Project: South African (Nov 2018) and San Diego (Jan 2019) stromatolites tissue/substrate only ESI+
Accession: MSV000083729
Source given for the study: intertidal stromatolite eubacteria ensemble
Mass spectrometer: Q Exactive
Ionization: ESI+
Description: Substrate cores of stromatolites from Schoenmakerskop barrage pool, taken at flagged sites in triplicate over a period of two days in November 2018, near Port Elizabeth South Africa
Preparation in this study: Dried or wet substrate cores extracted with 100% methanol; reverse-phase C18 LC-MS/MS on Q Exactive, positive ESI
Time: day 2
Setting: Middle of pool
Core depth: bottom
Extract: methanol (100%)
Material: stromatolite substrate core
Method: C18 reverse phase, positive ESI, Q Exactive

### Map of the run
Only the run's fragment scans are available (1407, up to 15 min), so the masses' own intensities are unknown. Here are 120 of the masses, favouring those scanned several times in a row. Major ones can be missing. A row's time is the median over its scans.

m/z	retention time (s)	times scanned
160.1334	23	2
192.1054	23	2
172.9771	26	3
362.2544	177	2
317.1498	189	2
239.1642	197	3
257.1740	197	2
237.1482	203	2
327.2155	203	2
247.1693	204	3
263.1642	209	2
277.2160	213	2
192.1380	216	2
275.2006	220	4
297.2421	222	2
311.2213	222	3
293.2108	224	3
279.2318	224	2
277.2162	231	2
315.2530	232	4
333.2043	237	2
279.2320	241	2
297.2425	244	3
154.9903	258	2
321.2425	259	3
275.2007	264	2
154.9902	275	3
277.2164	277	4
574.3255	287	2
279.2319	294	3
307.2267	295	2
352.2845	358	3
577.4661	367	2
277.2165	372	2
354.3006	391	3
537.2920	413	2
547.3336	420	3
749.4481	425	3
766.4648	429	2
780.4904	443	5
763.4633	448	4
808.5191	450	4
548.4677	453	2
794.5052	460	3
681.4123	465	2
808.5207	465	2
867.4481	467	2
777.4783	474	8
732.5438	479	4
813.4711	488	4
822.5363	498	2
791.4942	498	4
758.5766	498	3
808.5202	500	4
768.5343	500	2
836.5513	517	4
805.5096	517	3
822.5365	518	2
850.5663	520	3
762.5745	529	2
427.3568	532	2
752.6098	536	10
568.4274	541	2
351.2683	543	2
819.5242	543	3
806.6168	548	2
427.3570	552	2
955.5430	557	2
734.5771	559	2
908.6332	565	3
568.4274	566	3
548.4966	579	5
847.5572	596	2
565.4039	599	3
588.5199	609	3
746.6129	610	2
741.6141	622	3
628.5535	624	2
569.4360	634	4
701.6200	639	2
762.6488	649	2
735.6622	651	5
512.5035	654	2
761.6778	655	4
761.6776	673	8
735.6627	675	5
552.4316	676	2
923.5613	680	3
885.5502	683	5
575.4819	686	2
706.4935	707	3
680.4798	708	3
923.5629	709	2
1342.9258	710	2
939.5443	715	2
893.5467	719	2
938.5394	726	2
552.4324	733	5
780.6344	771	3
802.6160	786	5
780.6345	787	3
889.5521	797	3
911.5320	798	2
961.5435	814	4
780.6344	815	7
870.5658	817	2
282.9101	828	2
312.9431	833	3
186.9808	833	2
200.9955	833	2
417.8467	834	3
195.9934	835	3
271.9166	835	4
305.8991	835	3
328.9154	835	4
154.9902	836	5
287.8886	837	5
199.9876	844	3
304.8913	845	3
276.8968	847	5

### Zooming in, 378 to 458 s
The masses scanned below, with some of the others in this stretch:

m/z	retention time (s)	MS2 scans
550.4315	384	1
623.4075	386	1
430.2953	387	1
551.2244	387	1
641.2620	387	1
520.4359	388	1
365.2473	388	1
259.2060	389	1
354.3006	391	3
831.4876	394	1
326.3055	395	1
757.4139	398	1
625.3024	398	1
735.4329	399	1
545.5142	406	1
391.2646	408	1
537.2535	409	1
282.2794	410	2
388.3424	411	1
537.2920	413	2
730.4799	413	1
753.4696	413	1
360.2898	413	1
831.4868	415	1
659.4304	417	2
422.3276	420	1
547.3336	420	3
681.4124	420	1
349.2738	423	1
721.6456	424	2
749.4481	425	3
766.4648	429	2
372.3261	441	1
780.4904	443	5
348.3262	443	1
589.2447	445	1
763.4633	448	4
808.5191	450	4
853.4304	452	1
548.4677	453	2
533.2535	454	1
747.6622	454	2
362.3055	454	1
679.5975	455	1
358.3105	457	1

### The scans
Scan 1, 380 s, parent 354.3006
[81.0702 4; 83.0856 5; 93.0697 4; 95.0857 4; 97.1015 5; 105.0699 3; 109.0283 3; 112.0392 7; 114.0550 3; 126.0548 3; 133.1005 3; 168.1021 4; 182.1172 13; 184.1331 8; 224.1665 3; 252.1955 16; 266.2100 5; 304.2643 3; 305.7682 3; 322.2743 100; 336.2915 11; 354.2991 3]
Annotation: Ion C21H40NO3+, likely [M+H]+ of C21H39NO3; structure open. Confidence 0.95.
Peaks:
- 354.2991 precursor
- 322.2743 C20H36NO2+ (CH4O lost)
- 252.1955 C15H26NO2+
- 184.1331 C10H18NO2+
- 182.1172 C10H16NO2+
- 112.0392 C5H6NO2+
- 97.1015 C7H13+
- 95.0857 C7H11+
- 93.0697 C7H9+
- 83.0856 C6H11+
- 81.0702 C6H9+

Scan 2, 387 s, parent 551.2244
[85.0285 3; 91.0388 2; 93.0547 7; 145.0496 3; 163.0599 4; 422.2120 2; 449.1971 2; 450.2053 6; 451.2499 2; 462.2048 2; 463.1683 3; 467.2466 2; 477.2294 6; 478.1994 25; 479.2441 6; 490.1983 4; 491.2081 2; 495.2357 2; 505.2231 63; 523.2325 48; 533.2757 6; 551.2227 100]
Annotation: By mass alone: 93.0547 C3H9O3+, 85.0285 C4H5O2+.

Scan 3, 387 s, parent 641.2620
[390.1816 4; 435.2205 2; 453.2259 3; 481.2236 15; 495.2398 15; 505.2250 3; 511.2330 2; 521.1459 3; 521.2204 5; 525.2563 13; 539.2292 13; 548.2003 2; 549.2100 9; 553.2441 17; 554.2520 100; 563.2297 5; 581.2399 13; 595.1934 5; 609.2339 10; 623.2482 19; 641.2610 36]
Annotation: Ion C35H37N4O8+, likely [M+H]+ of C35H36N4O8; structure open. Confidence 0.95. Class: Tetrapyrroles and derivatives.
Peaks:
- 641.2610 precursor
- 623.2482 C35H35N4O7+ (H2O lost)
- 609.2339 C34H33N4O7+ (CH4O lost)
- 581.2399 C33H33N4O6+ (C2H4O2 lost)
- 563.2297 C33H31N4O5+ (C2H6O3 lost)
- 553.2441 C32H33N4O5+ (C3H4O3 lost)
- 539.2292 C31H31N4O5+
- 495.2398 C30H31N4O3+
- 390.1816 C23H24N3O3+

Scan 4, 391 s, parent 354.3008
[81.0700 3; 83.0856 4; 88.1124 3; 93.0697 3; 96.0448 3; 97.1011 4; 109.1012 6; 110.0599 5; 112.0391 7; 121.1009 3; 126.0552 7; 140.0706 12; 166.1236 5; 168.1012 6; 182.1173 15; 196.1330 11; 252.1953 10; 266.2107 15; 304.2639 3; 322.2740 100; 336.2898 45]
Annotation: Ion C21H40NO3+, likely [M+H]+ of C21H39NO3; structure open. Confidence 0.96.
Peaks:
- 336.2898 C21H38NO2+ (H2O lost)
- 322.2740 C20H36NO2+ (CH4O lost)
- 266.2107 C16H28NO2+ (C5H12O lost)
- 252.1953 C15H26NO2+
- 196.1330 C11H18NO2+
- 182.1173 C10H16NO2+
- 168.1012 C9H14NO2+
- 140.0706 C7H10NO2+
- 126.0552 C6H8NO2+
- 112.0391 C5H6NO2+
- 110.0599 C6H8NO+
- 109.1012 C8H13+
- 83.0856 C6H11+

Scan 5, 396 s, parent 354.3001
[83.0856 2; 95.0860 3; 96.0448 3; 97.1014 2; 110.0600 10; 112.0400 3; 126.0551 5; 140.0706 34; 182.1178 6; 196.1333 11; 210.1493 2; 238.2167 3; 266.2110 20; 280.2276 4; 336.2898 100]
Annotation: Ion C21H40NO3+, likely [M+H]+ of C21H39NO3; structure open. Confidence 0.98.
Possible structures for C21H39NO3 [M+H]+ (probability):
- 3-hexadecan-3-yl-1-(hydroxymethyl)pyrrolidine-2,5-dione, CCCCCCCCCCCCCC(CC)C1CC(=O)N(CO)C1=O 0.07
- 3-hexadecan-2-yl-1-(hydroxymethyl)pyrrolidine-2,5-dione, CCCCCCCCCCCCCCC(C)C1CC(=O)N(CO)C1=O 0.05
- something else 0.88
Peaks:
- 336.2898 C21H38NO2+ (H2O lost)
- 280.2276 C17H30NO2+ (C4H10O lost)
- 266.2110 C16H28NO2+ (C5H12O lost)
- 196.1333 C11H18NO2+
- 182.1178 C10H16NO2+
- 140.0706 C7H10NO2+
- 126.0551 C6H8NO2+
- 110.0600 C6H8NO+

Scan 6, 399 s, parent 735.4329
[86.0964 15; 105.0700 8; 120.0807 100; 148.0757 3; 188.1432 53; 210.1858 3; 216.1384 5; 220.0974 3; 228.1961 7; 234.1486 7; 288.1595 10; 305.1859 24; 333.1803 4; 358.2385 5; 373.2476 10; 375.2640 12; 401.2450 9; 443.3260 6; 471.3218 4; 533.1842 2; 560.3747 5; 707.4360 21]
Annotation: Ion C41H59N4O8+, likely [M+H]+ of C41H58N4O8; structure open. Confidence 0.96.
Peaks:
- 707.4360 C40H59N4O7+ (CO lost)
- 560.3747 C36H50NO4+
- 471.3218 C28H43N2O4+
- 443.3260 C27H43N2O3+
- 401.2450 C23H33N2O4+
- 375.2640 C22H35N2O3+
- 373.2476 C22H33N2O3+
- 358.2385 C22H32NO3+
- 333.1803 C18H25N2O4+
- 305.1859 C17H25N2O3+
- 288.1595 C17H22NO3+
- 234.1486 C14H20NO2+
- 228.1961 C13H26NO2+
- 216.1384 C14H18NO+
- 188.1432 C13H18N+
- 120.0807 C8H10N+
- 105.0700 C8H9+
- 86.0964 C5H12N+

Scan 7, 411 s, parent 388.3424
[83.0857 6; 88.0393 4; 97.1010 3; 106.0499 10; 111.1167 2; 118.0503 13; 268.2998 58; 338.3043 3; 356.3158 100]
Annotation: The ion is C22H46NO4+. Confidence 0.98.
Peaks:
- 356.3158 C21H42NO3+ (CH4O lost)
- 268.2998 C18H38N+
- 118.0503 C4H8NO3+
- 106.0499 C3H8NO3+
- 83.0857 C6H11+

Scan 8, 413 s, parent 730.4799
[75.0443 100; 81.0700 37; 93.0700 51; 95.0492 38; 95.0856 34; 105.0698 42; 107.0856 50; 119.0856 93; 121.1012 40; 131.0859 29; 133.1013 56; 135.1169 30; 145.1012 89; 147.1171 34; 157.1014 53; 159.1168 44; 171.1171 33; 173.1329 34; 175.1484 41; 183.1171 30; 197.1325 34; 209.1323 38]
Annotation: By mass alone: 173.1329 C13H17+, 171.1171 C13H15+, 159.1168 C12H15+, 157.1014 C12H13+, 147.1171 C11H15+, 145.1012 C11H13+, 135.1169 C10H15+, 133.1013 C10H13+, 131.0859 C10H11+, 121.1012 C9H13+, 119.0856 C9H11+, 107.0856 C8H11+, 105.0698 C8H9+, 95.0856 C7H11+, 95.0492 C6H7O+, 93.0700 C7H9+, 81.0700 C6H9+, 75.0443 C3H7O2+. Candidate ion formulas, none certain: C42H69NO7P+, score 0.42.

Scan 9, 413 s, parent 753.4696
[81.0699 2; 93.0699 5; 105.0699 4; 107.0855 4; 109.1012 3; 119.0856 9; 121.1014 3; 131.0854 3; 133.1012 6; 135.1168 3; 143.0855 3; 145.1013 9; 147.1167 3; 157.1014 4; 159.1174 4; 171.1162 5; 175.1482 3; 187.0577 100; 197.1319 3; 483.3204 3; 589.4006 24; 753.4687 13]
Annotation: Ion C46H66NaO7+, likely [M+Na]+ of C46H66O7; structure open. Confidence 0.72. Class: Prenol lipids.
Possible structures for C46H66O7 [M+Na]+ (probability):
- Myxoxanthophyll, CC(C=CC=C(C)C=CC=C(C)C=CC(OC1OC(C)C(O)C(O)C1O)C(C)(C)O)=CC=CC=C(C)C=CC=C(C)C=CC1=C(C)CC(O)CC1(C)C 0.16
- something else 0.84
Peaks:
- 753.4687 precursor
- 589.4006 C40H54NaO2+
- 187.0577 C6H12NaO5+
- 171.1162 C13H15+
- 159.1174 C12H15+
- 145.1013 C11H13+
- 133.1012 C10H13+
- 119.0856 C9H11+
- 93.0699 C7H9+

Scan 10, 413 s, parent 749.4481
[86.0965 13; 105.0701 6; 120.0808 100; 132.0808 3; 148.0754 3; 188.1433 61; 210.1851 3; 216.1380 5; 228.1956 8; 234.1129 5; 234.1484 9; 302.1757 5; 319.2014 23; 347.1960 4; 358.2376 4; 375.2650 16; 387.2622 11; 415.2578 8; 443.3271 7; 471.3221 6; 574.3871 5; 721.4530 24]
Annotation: Losses from the precursor: CO to 721.4530. By mass alone: 120.0808 C8H10N+, 105.0701 C8H9+, 86.0965 C5H12N+. Commonly read as 120.0808 (phenylalanine immonium), though other structures fit.

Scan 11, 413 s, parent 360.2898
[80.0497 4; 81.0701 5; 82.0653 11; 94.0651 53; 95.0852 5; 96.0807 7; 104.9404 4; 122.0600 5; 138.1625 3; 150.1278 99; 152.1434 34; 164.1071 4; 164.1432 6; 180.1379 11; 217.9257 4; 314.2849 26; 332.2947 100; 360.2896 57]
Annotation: The ion is C23H38NO2+. Confidence 0.93.
Peaks:
- 360.2896 precursor
- 332.2947 C22H38NO+ (CO lost)
- 314.2849 C22H36N+ (CH2O2 lost)
- 180.1379 C11H18NO+
- 164.1432 C11H18N+
- 164.1071 C10H14NO+
- 152.1434 C10H18N+
- 150.1278 C10H16N+
- 122.0600 C7H8NO+
- 96.0807 C6H10N+
- 95.0852 C7H11+
- 94.0651 C6H8N+
- 82.0653 C5H8N+
- 81.0701 C6H9+

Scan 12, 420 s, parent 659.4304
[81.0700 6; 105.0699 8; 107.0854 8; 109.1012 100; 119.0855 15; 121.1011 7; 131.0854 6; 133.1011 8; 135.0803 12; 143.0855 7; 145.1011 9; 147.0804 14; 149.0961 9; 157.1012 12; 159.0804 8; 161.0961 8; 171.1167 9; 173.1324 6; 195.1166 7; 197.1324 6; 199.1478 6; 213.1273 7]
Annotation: Putatively Fucoxanthin (C42H58O6, [M+H]+): CC(=O)OC1CC(C)(C)C(=C=CC(C)=CC=CC(C)=CC=CC=C(C)C=CC=C(C)C(=O)CC23OC2(C)CC(O)CC3(C)C)C(C)(O)C1. Compound class: Lipids and lipid-like molecules > Prenol lipids.
Peaks:
- 213.1273 C15H17O+
- 199.1478 C15H19+
- 197.1324 C15H17+
- 195.1166 C15H15+
- 173.1324 C13H17+
- 171.1167 C13H15+
- 161.0961 C11H13O+
- 159.0804 C11H11O+
- 157.1012 C12H13+
- 149.0961 C10H13O+
- 147.0804 C10H11O+
- 145.1011 C11H13+
- 143.0855 C11H11+
- 135.0803 C9H11O+
- 133.1011 C10H13+
- 131.0854 C10H11+
- 121.1011 C9H13+
- 119.0855 C9H11+
- 109.1012 C8H13+
- 107.0854 C8H11+
- 105.0699 C8H9+
- 81.0700 C6H9+

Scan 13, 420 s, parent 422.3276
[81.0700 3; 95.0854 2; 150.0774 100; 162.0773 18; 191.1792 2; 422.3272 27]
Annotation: The ion is C26H40N5+. Confidence 1.00.
Possible structures for C26H40N5 [M]+ (probability):
- agelasine D, C=C1CCC2C(C)(C)CCCC2(C)C1CCC(C)=CCn1c[n+](C)c2ncnc(N)c21 0.04
- CC(=CCn1c[n+](C)c2ncnc(N)c21)CCC1(C)C(C)CCC2(C)C(C)C=CCC21 0.03
- CC(=CCn1c[n+](C)c2c(N)ncnc21)CCC1(C)C(C)CCC2(C)C(C)=CCCC21 0.03
- something else 0.90
Peaks:
- 422.3272 precursor
- 162.0773 C7H8N5+
- 150.0774 C6H8N5+

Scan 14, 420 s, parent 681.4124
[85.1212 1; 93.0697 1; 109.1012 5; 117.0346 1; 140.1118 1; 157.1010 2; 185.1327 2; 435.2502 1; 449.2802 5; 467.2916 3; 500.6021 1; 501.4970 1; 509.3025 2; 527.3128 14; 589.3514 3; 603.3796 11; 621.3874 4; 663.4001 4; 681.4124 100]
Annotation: Appears at about the same time as scan 12, and together they fit one molecule, C42H58O6, as [M+H]+ there and [M+Na]+ here. [M+Na]+ of C42H58O6; best candidate, uncertain: Fucoxanthin, CC(=O)OC1CC(C)(C)C(=C=CC(C)=CC=CC(C)=CC=CC=C(C)C=CC=C(C)C(=O)CC23OC2(C)CC(O)CC3(C)C)C(C)(O)C1. Confidence 0.67. Class: Prenol lipids.
Possible structures for C42H58O6 [M+Na]+ (probability):
- Fucoxanthin, CC(=O)OC1CC(C)(C)C(=C=CC(C)=CC=CC(C)=CC=CC=C(C)C=CC=C(C)C(=O)CC23OC2(C)CC(O)CC3(C)C)C(C)(O)C1 0.67
- something else 0.33
Peaks:
- 681.4124 precursor
- 663.4001 C42H56NaO5+ (H2O lost)
- 603.3796 C40H52NaO3+ (C2H6O3 lost)
- 527.3128 C33H44NaO4+
- 509.3025 C33H42NaO3+
- 467.2916 C31H40NaO2+
- 449.2802 C31H38NaO+
- 435.2502 C26H36NaO4+
- 185.1327 C14H17+
- 157.1010 C12H13+
- 109.1012 C8H13+
- 93.0697 C7H9+

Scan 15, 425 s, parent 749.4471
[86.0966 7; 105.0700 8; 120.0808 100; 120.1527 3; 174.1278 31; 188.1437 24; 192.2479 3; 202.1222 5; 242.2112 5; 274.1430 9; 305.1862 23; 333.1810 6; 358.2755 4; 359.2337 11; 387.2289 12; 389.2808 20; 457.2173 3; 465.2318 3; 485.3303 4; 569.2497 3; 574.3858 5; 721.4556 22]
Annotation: Ion C42H61N4O8+, likely [M+H]+ of C42H60N4O8; structure open. Confidence 0.93. Class: Peptidomimetics.
Peaks:
- 721.4556 C41H61N4O7+ (CO lost)
- 574.3858 C32H52N3O6+
- 389.2808 C23H37N2O3+
- 387.2289 C22H31N2O4+
- 359.2337 C21H31N2O3+
- 333.1810 C18H25N2O4+
- 305.1862 C17H25N2O3+
- 274.1430 C16H20NO3+
- 242.2112 C14H28NO2+
- 202.1222 C13H16NO+
- 188.1437 C13H18N+
- 174.1278 C12H16N+
- 120.0808 C8H10N+
- 105.0700 C8H9+
- 86.0966 C5H12N+

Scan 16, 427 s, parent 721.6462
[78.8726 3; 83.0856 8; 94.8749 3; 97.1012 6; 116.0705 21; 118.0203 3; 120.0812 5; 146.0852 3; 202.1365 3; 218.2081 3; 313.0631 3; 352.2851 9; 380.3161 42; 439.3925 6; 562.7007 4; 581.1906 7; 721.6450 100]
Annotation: By mass alone: 120.0812 C8H10N+, 116.0705 C5H10NO2+, 97.1012 C7H13+, 83.0856 C6H11+.

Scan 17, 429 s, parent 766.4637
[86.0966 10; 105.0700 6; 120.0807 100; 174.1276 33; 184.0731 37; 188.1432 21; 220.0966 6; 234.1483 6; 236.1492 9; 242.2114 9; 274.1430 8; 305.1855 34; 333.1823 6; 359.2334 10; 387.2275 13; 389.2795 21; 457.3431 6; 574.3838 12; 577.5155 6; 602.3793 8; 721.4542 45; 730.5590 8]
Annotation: By mass alone: 174.1276 C12H16N+, 120.0807 C8H10N+, 105.0700 C8H9+, 86.0966 C5H12N+. Commonly read as 120.0807 (phenylalanine immonium), though other structures fit.

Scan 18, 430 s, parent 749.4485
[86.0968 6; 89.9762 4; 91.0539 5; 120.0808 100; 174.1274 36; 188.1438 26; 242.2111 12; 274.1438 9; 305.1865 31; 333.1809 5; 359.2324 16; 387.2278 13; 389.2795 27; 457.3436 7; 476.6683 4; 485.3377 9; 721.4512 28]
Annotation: Ion C42H61N4O8+, likely [M+H]+ of C42H60N4O8; structure open. Confidence 0.93. Class: Peptidomimetics.
Peaks:
- 721.4512 C41H61N4O7+ (CO lost)
- 485.3377 C29H45N2O4+
- 457.3436 C28H45N2O3+
- 389.2795 C23H37N2O3+
- 387.2278 C22H31N2O4+
- 359.2324 C21H31N2O3+
- 333.1809 C18H25N2O4+
- 305.1865 C17H25N2O3+
- 274.1438 C16H20NO3+
- 242.2111 C14H28NO2+
- 188.1438 C13H18N+
- 174.1274 C12H16N+
- 120.0808 C8H10N+
- 91.0539 C7H7+
- 86.0968 C5H12N+

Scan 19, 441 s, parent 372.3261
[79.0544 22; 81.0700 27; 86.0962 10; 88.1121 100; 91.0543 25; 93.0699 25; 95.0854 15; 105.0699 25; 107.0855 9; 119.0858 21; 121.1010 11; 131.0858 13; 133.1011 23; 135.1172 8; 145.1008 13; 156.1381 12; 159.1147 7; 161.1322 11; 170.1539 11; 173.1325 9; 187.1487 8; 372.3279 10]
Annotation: The ion is C25H42NO+. Confidence 1.00. Class: Fatty Acyls.
Possible structures (probability):
- amylamine-C20:5, CCC=CCC=CCC=CCC=CCC=CCCCC(=O)NCCCCC as [M+H]+ 0.07
- CCCCCNC(=O)CCCC=CCC=CCC=CC=CC(O)CCCCC as [M+H-H2O]+ (in silico) 0.06
- something else 0.87
Peaks:
- 372.3279 precursor
- 187.1487 C14H19+
- 173.1325 C13H17+
- 170.1539 C10H20NO+
- 161.1322 C12H17+
- 156.1381 C9H18NO+
- 145.1008 C11H13+
- 135.1172 C10H15+
- 133.1011 C10H13+
- 131.0858 C10H11+
- 121.1010 C9H13+
- 119.0858 C9H11+
- 107.0855 C8H11+
- 105.0699 C8H9+
- 95.0854 C7H11+
- 93.0699 C7H9+
- 91.0543 C7H7+
- 88.1121 C5H14N+
- 86.0962 C5H12N+
- 81.0700 C6H9+
- 79.0544 C6H7+

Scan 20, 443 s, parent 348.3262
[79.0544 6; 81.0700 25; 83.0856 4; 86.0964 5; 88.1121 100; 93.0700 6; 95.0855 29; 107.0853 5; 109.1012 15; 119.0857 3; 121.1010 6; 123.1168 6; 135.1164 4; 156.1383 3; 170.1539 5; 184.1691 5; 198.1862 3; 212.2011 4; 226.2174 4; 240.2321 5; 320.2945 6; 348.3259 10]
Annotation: The ion is C23H42NO+. Confidence 1.00. Class: Fatty Acyls.
Peaks:
- 348.3259 precursor
- 320.2945 C21H38NO+ (C2H4 lost)
- 240.2321 C15H30NO+
- 226.2174 C14H28NO+
- 212.2011 C13H26NO+
- 184.1691 C11H22NO+
- 170.1539 C10H20NO+
- 135.1164 C10H15+
- 123.1168 C9H15+
- 121.1010 C9H13+
- 109.1012 C8H13+
- 107.0853 C8H11+
- 95.0855 C7H11+
- 93.0700 C7H9+
- 88.1121 C5H14N+
- 86.0964 C5H12N+
- 81.0700 C6H9+
- 79.0544 C6H7+

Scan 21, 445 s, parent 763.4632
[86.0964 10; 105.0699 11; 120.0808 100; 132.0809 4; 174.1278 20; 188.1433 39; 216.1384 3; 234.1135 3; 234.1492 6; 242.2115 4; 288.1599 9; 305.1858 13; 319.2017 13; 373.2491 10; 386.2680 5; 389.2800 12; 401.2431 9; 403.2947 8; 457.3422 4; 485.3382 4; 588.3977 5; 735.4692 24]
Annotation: Ion C43H63N4O8+, likely [M+H]+ of C43H62N4O8; structure open. Confidence 0.84. Class: Peptidomimetics.
Peaks:
- 735.4692 C42H63N4O7+ (CO lost)
- 403.2947 C24H39N2O3+
- 401.2431 C23H33N2O4+
- 389.2800 C23H37N2O3+
- 386.2680 C24H36NO3+
- 373.2491 C22H33N2O3+
- 319.2017 C18H27N2O3+
- 305.1858 C17H25N2O3+
- 288.1599 C17H22NO3+
- 234.1492 C14H20NO2+
- 188.1433 C13H18N+
- 174.1278 C12H16N+
- 120.0808 C8H10N+
- 105.0699 C8H9+
- 86.0964 C5H12N+

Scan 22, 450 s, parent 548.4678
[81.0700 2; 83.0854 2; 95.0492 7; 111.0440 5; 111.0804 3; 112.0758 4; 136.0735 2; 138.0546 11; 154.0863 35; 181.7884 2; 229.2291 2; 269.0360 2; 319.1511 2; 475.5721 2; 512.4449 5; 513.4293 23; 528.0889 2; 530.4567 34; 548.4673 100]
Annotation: The ion is C34H62NO4+. Confidence 0.91.
Peaks:
- 548.4673 precursor
- 530.4567 C34H60NO3+ (H2O lost)
- 513.4293 C34H57O3+ (H2O + NH3 lost)
- 512.4449 C34H58NO2+ (2 H2O lost)
- 154.0863 C8H12NO2+
- 138.0546 C7H8NO2+
- 112.0758 C6H10NO+
- 111.0804 C7H11O+
- 111.0440 C6H7O2+
- 95.0492 C6H7O+
- 83.0854 C6H11+
- 81.0700 C6H9+

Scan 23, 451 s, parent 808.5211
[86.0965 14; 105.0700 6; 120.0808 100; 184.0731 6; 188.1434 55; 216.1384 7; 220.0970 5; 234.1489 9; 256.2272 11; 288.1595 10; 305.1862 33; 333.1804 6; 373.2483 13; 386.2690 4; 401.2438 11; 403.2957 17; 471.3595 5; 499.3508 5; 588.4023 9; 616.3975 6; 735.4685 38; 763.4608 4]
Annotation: By mass alone: 120.0808 C8H10N+, 105.0700 C8H9+, 86.0965 C5H12N+. Commonly read as 120.0808 (phenylalanine immonium), though other structures fit.

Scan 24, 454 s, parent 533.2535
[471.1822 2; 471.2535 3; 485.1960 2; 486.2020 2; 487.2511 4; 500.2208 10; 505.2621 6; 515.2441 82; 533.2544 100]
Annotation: Ion C33H33N4O3+, likely [M+H]+ of C33H32N4O3; structure open. Confidence 0.81. Class: Tetrapyrroles and derivatives.
Peaks:
- 533.2544 precursor
- 515.2441 C33H31N4O2+ (H2O lost)
- 500.2208 C32H28N4O2+•
- 487.2511 C32H31N4O+ (CH2O2 lost)

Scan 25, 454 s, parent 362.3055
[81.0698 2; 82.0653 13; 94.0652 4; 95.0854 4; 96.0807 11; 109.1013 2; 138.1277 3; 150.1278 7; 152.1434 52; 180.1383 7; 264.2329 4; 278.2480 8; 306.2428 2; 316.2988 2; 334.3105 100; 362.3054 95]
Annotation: The ion is C23H40NO2+. Confidence 0.94.
Peaks:
- 362.3054 precursor
- 334.3105 C22H40NO+ (CO lost)
- 278.2480 C18H32NO+ (C5H8O lost)
- 180.1383 C11H18NO+
- 152.1434 C10H18N+
- 150.1278 C10H16N+
- 96.0807 C6H10N+
- 95.0854 C7H11+
- 82.0653 C5H8N+

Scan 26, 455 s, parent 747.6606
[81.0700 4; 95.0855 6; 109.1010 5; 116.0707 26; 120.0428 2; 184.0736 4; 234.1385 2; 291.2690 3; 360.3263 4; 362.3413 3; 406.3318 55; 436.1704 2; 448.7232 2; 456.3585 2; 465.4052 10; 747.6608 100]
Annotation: Candidate ion formulas, none certain: C46H87N2O5+, score 0.58. Under C46H87N2O5+: peaks explained: 465.4052 C28H53N2O3+, 406.3318 C25H44NO3+, 362.3413 C24H44NO+, 360.3263 C24H42NO+, 291.2690 C20H35O+, 116.0707 C5H10NO2+, 109.1010 C8H13+, 95.0855 C7H11+, 81.0700 C6H9+.

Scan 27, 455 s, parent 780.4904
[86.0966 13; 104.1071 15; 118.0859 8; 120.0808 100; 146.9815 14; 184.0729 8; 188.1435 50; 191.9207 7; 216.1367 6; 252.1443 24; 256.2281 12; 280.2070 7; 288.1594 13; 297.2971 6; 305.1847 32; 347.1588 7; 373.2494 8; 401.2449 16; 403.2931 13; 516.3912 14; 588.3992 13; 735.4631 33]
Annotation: Appears at about the same time as scan 21, and together they fit one molecule, C43H62N4O8, as [M+H]+ there and [M+NH4]+ here. So this ion is probably C43H66N5O8+.
Peaks:
- 588.3992 C33H54N3O6+
- 401.2449 C23H33N2O4+
- 373.2494 C22H33N2O3+
- 288.1594 C17H22NO3+
- 280.2070 C20H26N+
- 256.2281 C15H30NO2+
- 188.1435 C13H18N+
- 120.0808 C8H10N+
- 118.0859 C5H12NO2+
- 104.1071 C5H14NO+
- 86.0966 C5H12N+

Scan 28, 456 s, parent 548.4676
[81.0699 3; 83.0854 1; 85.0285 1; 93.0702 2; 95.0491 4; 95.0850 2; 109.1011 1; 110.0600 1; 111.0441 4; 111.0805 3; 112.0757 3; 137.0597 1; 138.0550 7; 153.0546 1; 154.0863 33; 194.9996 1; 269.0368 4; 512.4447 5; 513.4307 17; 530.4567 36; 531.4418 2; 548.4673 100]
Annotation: The ion is C34H62NO4+. Confidence 0.91.
Peaks:
- 548.4673 precursor
- 531.4418 C34H59O4+ (NH3 lost)
- 530.4567 C34H60NO3+ (H2O lost)
- 513.4307 C34H57O3+ (H2O + NH3 lost)
- 512.4447 C34H58NO2+ (2 H2O lost)
- 154.0863 C8H12NO2+
- 138.0550 C7H8NO2+
- 112.0757 C6H10NO+
- 111.0805 C7H11O+
- 111.0441 C6H7O2+
- 110.0600 C6H8NO+
- 95.0850 C7H11+
- 95.0491 C6H7O+
- 93.0702 C7H9+
- 81.0699 C6H9+

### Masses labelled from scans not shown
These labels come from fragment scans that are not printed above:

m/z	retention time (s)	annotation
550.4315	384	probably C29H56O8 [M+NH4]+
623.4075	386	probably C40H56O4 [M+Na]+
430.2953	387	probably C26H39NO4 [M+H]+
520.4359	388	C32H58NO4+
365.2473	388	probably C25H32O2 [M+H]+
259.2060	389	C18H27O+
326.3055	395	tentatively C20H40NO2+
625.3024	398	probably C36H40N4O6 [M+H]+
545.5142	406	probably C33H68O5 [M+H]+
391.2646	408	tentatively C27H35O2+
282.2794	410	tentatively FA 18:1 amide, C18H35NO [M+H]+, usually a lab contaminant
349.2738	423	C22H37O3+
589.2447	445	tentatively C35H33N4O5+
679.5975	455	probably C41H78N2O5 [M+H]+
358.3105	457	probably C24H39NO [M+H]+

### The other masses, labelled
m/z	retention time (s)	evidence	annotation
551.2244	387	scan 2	unassigned
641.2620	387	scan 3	probably C35H36N4O8 [M+H]+
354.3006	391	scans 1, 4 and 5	probably C21H39NO3 [M+H]+
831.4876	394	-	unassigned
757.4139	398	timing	probably [M+Na]+ of the molecule that gives 735.4329 (C41H58N4O8)
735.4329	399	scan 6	probably C41H58N4O8 [M+H]+
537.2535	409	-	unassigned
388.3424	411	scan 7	C22H46NO4+
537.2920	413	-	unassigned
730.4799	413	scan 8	unassigned
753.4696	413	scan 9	probably C46H66O7 [M+Na]+
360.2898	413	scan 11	C23H38NO2+
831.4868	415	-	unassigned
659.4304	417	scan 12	putatively Fucoxanthin, C42H58O6 [M+H]+
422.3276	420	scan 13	C26H40N5+
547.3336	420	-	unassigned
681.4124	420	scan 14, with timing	probably [M+Na]+ of the molecule that gives 659.4304 (putatively Fucoxanthin)
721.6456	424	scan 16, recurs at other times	unassigned (perhaps background, or a peak's tail)
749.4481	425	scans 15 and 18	probably C42H60N4O8 [M+H]+
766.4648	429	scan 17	unassigned
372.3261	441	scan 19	C25H42NO+
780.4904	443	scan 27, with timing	probably [M+NH4]+ of the molecule that gives 763.4633 (C43H62N4O8)
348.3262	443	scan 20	C23H42NO+
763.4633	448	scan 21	probably C43H62N4O8 [M+H]+
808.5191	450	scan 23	unassigned
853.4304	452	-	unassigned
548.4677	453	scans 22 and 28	C34H62NO4+
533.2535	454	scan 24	probably C33H32N4O3 [M+H]+
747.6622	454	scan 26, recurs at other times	unassigned (perhaps background, or a peak's tail)
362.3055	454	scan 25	C23H40NO2+

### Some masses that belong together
- At 399 s, 2 masses probably come from one molecule, C41H58N4O8: 735.4329 [M+H]+ and 757.4139 [M+Na]+.
- At 417 s, 2 masses probably come from one molecule, putatively Fucoxanthin (C42H58O6): 659.4304 [M+H]+ and 681.4124 [M+Na]+.
- At 448 s, 2 masses probably come from one molecule, C43H62N4O8: 763.4633 [M+H]+ and 780.4904 [M+NH4]+.